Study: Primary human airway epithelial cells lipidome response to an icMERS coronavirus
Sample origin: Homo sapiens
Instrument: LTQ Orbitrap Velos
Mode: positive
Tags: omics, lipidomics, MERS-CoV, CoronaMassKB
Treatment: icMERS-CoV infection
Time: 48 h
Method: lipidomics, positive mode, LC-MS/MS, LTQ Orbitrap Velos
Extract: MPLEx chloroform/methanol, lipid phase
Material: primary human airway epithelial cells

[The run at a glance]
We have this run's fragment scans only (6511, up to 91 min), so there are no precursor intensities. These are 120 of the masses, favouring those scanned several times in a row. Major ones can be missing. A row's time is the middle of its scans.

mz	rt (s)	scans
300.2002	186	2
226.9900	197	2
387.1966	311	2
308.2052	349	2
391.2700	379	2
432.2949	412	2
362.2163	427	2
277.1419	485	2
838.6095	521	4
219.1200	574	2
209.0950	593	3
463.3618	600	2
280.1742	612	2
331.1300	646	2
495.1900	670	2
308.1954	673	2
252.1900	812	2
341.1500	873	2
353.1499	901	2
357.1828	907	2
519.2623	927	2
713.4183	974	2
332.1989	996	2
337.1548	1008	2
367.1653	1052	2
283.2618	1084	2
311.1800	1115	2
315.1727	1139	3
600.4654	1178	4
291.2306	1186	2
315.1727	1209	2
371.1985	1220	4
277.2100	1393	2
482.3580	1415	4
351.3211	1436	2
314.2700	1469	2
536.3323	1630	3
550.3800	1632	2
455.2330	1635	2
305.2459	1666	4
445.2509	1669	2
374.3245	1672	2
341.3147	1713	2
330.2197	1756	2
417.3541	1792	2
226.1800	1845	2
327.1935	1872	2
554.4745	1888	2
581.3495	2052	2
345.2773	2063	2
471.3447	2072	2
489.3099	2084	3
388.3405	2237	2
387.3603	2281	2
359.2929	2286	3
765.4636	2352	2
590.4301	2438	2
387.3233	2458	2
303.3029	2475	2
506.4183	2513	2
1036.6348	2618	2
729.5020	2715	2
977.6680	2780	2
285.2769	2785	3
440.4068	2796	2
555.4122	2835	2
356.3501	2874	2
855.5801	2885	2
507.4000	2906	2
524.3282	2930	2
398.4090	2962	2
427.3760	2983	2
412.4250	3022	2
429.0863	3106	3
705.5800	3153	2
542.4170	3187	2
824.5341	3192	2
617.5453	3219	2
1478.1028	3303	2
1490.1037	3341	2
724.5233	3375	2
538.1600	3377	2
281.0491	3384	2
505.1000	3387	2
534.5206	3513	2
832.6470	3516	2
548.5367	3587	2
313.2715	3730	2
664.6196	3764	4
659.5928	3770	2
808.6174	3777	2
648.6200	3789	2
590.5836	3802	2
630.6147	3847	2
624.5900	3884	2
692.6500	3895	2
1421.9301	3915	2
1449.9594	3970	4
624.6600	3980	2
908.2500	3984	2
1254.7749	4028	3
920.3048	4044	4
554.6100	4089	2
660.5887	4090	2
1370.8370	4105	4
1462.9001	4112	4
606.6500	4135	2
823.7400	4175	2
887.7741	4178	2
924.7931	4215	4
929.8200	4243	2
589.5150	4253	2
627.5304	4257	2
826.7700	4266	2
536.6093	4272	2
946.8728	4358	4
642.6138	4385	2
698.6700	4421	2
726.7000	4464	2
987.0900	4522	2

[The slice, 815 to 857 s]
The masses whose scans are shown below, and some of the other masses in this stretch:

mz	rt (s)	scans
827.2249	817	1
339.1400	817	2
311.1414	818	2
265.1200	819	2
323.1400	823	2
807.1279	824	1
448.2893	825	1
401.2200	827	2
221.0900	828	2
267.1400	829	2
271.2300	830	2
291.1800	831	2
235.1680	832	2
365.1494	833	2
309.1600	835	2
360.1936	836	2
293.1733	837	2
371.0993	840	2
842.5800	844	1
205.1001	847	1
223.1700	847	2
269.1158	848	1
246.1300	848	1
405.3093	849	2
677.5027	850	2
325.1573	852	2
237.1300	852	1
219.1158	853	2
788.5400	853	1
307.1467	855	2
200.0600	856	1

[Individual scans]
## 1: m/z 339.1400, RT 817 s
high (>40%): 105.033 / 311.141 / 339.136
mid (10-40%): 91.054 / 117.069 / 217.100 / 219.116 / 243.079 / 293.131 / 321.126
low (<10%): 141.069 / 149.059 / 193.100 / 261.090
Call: Low-mass fragments fit 141.069 C11H9+, 117.069 C9H9+, 91.054 C7H7+. Formula: undetermined. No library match.

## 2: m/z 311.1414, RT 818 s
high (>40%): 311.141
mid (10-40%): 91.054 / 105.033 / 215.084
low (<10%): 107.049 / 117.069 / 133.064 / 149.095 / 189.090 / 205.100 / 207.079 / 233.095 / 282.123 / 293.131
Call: Mass differences fit H2O to 293.131, C6H6 to 233.095. Assigned ions: 215.084 C17H11+, 105.033 C7H5O+. Ion C23H19O+, likely [M+H]+ of C23H18O; structure open. (p = 0.82)

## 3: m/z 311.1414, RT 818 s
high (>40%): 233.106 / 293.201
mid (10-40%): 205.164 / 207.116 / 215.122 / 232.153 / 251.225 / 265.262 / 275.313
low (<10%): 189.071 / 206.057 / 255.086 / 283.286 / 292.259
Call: Ion formula C23H19O+; adduct and structure open. This scan alone may not settle the call. Much of the strong signal is not assigned to this ion.

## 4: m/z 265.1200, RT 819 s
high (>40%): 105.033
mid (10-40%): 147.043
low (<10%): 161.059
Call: Fragment formulas: 147.043 C9H7O2+, 105.033 C7H5O+. Ion formula C18H17O2+; adduct and structure open. (p = 1.00)

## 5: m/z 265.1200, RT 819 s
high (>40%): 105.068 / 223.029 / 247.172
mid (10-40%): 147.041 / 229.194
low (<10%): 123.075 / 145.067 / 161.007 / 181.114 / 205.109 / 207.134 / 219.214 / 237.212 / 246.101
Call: Ion formula C18H17O2+; adduct and structure open. This scan alone may not settle the call. Much of the strong signal is not assigned to this ion.

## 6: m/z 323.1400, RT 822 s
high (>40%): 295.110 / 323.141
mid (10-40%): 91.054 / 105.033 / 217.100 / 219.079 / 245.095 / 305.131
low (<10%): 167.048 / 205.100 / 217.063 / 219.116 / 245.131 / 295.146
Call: Mass differences fit H2O to 305.131, CO to 295.146, C2H4 to 295.110, C6H6 to 245.095. Peaks explained: 295.110 C22H15O+, 245.095 C18H13O+. Best ion formula, uncertain: C24H19O+. (p = 0.77)

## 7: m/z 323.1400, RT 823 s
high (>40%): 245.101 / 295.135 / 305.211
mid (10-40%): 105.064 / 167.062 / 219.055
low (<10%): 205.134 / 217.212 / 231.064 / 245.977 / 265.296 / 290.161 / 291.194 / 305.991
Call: Best ion formula, uncertain: C24H19O+. This scan alone may not settle the call. Much of the strong signal is not assigned to this ion.

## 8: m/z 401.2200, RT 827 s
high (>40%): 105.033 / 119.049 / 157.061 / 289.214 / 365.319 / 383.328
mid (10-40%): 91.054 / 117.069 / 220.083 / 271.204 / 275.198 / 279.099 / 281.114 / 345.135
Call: Low-mass fragments fit 117.069 C9H9+, 91.054 C7H7+. Formula: undetermined. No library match.

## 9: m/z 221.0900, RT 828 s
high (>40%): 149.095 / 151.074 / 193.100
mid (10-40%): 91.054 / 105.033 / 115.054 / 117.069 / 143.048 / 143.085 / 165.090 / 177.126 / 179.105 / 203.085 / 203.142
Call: Low-mass fragments fit 143.085 C11H11+, 117.069 C9H9+, 115.054 C9H7+, 91.054 C7H7+. Formula: undetermined. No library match.

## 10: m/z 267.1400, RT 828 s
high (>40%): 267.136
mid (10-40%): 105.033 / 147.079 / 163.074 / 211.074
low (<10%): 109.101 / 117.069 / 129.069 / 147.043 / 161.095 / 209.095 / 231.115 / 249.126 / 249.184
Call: Low-mass fragments fit 117.069 C9H9+, 109.101 C8H13+. Formula: undetermined. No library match.

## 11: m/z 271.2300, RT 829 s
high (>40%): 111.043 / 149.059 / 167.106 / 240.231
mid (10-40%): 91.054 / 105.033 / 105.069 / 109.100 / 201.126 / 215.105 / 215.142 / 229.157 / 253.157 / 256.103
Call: Formula: undetermined. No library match.

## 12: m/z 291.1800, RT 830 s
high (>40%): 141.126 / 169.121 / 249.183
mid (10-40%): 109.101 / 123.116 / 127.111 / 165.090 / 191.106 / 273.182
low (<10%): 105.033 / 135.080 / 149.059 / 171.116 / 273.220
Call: Best ion formula, uncertain: C14H27O6+. The call may need more than this one scan. (p = 0.66).
Chance of each structure for C14H26O6 [M+H]+: 7% AA-BD2 linear, O=C(CCCCC(=O)OCCCCO)OCCCCO; 4% bis(3-hydroxybutyl) hexanedioate, CC(O)CCOC(=O)CCCCC(=O)OCCC(C)O; 89% something else

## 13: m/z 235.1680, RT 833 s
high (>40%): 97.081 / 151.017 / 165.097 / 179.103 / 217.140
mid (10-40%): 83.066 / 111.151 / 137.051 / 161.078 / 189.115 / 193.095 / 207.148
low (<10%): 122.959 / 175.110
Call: Ion formula C15H23O2+; adduct and structure open. This scan alone may not settle the call. Much of the strong signal is not assigned to this ion.

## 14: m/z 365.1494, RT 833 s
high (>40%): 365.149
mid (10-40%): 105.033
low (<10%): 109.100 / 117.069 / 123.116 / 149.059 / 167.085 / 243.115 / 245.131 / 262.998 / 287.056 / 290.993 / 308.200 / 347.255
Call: Low-mass fragments fit 123.116 C9H15+, 117.069 C9H9+, 109.100 C8H13+. Formula: undetermined. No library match.

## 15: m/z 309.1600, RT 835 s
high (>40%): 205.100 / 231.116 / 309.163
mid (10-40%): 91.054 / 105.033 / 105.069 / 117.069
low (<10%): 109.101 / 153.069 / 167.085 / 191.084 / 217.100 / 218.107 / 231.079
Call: Low-mass fragments fit 117.069 C9H9+, 109.101 C8H13+, 105.069 C8H9+, 91.054 C7H7+. Candidate ion formulas, none certain: C16H25N2O2S+, score 0.11. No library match.

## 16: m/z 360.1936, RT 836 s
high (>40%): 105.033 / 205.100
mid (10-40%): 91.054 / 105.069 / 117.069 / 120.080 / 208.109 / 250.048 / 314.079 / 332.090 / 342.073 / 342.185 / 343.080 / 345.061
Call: Mass differences fit H2O to 342.185. Low-mass fragments fit 120.080 C8H10N+, 117.069 C9H9+, 105.069 C8H9+, 91.054 C7H7+. Formula: undetermined. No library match.

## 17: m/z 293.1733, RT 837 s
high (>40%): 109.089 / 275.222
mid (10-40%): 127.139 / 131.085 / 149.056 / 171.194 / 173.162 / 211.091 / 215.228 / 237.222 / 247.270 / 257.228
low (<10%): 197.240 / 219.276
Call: Ion formula C17H25O4+; adduct and structure open. This scan alone may not settle the call. Much of the strong signal is not assigned to this ion.

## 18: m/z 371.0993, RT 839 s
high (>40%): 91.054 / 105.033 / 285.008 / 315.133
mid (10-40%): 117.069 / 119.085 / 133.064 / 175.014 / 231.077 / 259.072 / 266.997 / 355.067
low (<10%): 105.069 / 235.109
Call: Low-mass fragments fit 119.085 C9H11+, 117.069 C9H9+, 105.069 C8H9+, 91.054 C7H7+. Formula: undetermined. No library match.

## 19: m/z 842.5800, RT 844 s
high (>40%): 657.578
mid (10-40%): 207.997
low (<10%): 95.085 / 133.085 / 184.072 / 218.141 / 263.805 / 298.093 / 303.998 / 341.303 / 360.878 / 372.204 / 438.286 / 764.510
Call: Ion formula C46H85NO10P+; adduct and structure open. (p = 0.99) Likely class: Glycerophospholipids.

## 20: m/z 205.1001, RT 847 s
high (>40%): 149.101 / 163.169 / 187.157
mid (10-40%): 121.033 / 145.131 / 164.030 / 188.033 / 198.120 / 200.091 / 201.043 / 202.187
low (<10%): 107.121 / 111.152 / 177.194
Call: Best ion formula, uncertain: C16H13+. Another ion of the same compound would help confirm this. Much of the strong signal is not assigned to this ion.

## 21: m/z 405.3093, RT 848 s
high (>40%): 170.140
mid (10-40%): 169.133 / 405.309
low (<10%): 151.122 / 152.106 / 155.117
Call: Candidate ion formulas, none certain: C24H41N2O3+, score 0.61. Top candidate: [M+H]+ of C24H40N2O3. Assuming C24H41N2O3+: assigned ions: 169.133 C9H17N2O+, 155.117 C8H15N2O+, 151.122 C9H15N2+. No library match.

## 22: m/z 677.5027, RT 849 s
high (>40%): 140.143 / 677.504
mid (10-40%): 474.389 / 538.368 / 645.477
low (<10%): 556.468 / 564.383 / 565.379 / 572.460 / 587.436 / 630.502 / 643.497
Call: Mass differences fit CH4O to 645.477. Low-mass fragments fit 140.143 C9H18N+. Formula: undetermined. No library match.

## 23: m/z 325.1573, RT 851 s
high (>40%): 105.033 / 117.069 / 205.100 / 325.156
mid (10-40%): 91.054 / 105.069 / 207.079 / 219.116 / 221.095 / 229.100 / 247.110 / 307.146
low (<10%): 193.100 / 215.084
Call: Assigned ions: 205.100 C16H13+, 117.069 C9H9+, 105.033 C7H5O+. Ion formula C24H21O+; adduct and structure open. (p = 0.95)

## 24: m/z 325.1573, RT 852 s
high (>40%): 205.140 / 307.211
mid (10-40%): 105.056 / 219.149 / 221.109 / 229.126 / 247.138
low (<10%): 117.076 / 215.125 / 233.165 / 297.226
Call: Ion formula C24H21O+; adduct and structure open. This scan alone may not settle the call. Much of the strong signal is not assigned to this ion.

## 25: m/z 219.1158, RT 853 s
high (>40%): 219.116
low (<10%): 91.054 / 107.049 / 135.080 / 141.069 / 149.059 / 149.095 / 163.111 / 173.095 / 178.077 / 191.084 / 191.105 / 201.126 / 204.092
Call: Mass differences fit C2H4 to 191.084, C6H6 to 141.069. Assigned product ions: 191.084 C15H11+, 141.069 C11H9+, 91.054 C7H7+. Best ion formula, uncertain: C17H15+. (p = 0.51).
Chance of each structure for C17H16O [M+H-H2O]+: 16% OCC12CCC(c3ccccc31)c1ccccc12; 4% 2-benzhydrylidenecyclobutan-1-ol, OC1CCC1=C(c1ccccc1)c1ccccc1; 3% OCC1CC2c3ccccc3C1c1ccccc12; 77% something else

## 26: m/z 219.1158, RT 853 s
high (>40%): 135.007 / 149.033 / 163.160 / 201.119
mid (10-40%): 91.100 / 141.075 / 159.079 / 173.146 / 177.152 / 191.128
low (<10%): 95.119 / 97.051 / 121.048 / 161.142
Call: Best ion formula, uncertain: C17H15+. Another ion of the same compound would help confirm this. Much of the strong signal is not assigned to this ion.

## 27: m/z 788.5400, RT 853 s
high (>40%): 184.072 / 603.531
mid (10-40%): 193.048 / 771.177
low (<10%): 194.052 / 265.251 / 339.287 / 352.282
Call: Peaks explained: 603.531 C39H71O4+, 339.287 C21H39O3+, 265.251 C18H33O+, 193.048 C10H9O4+. phosphatidylserine; PS 36:2; C42H78NO10P; [M+H]+.

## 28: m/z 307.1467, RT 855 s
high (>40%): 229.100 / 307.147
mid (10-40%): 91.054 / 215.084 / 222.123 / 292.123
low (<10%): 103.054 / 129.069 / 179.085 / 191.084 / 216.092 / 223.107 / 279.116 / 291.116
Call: Mass differences fit C2H4 to 279.116, C6H6 to 229.100. Fragments: 229.100 C18H13+, 215.084 C17H11+. Best ion formula, uncertain: C24H19+. (p = 0.82)

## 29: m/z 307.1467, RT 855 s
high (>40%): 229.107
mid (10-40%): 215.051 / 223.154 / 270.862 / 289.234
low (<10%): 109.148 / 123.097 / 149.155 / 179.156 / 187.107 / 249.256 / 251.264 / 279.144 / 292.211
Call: Best ion formula, uncertain: C24H19+. This scan alone may not settle the call. Much of the strong signal is not assigned to this ion.

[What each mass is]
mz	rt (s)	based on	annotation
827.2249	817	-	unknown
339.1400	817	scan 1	unknown
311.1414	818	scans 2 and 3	probably C23H18O [M+H]+
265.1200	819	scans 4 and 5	C18H17O2+
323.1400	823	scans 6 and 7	tentatively C24H19O+
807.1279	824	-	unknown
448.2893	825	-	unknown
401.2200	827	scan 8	unknown
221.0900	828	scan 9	unknown
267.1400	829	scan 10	unknown
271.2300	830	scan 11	unknown
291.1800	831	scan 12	tentatively C14H27O6+
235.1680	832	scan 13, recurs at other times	probably C15H23O2+ (the spectrum may be mixed) (perhaps background, or a peak's tail)
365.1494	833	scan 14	unknown
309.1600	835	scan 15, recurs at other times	unknown (perhaps background, or a peak's tail)
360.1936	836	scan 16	unknown
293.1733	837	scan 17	probably C17H25O4+ (the spectrum may be mixed)
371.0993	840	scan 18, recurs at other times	unknown (perhaps background, or a peak's tail)
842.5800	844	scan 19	C46H85NO10P+
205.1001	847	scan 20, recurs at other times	tentatively C16H13+ (the spectrum may be mixed) (perhaps background, or a peak's tail)
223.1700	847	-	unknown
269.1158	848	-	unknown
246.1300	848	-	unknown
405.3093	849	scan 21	unknown
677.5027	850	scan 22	unknown
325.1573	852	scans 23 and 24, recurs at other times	C24H21O+ (perhaps background, or a peak's tail)
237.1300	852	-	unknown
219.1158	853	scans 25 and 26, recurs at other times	tentatively C17H15+ (perhaps background, or a peak's tail)
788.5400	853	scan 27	PS 36:2, C42H78NO10P [M+H]+
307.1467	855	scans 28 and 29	tentatively C24H19+
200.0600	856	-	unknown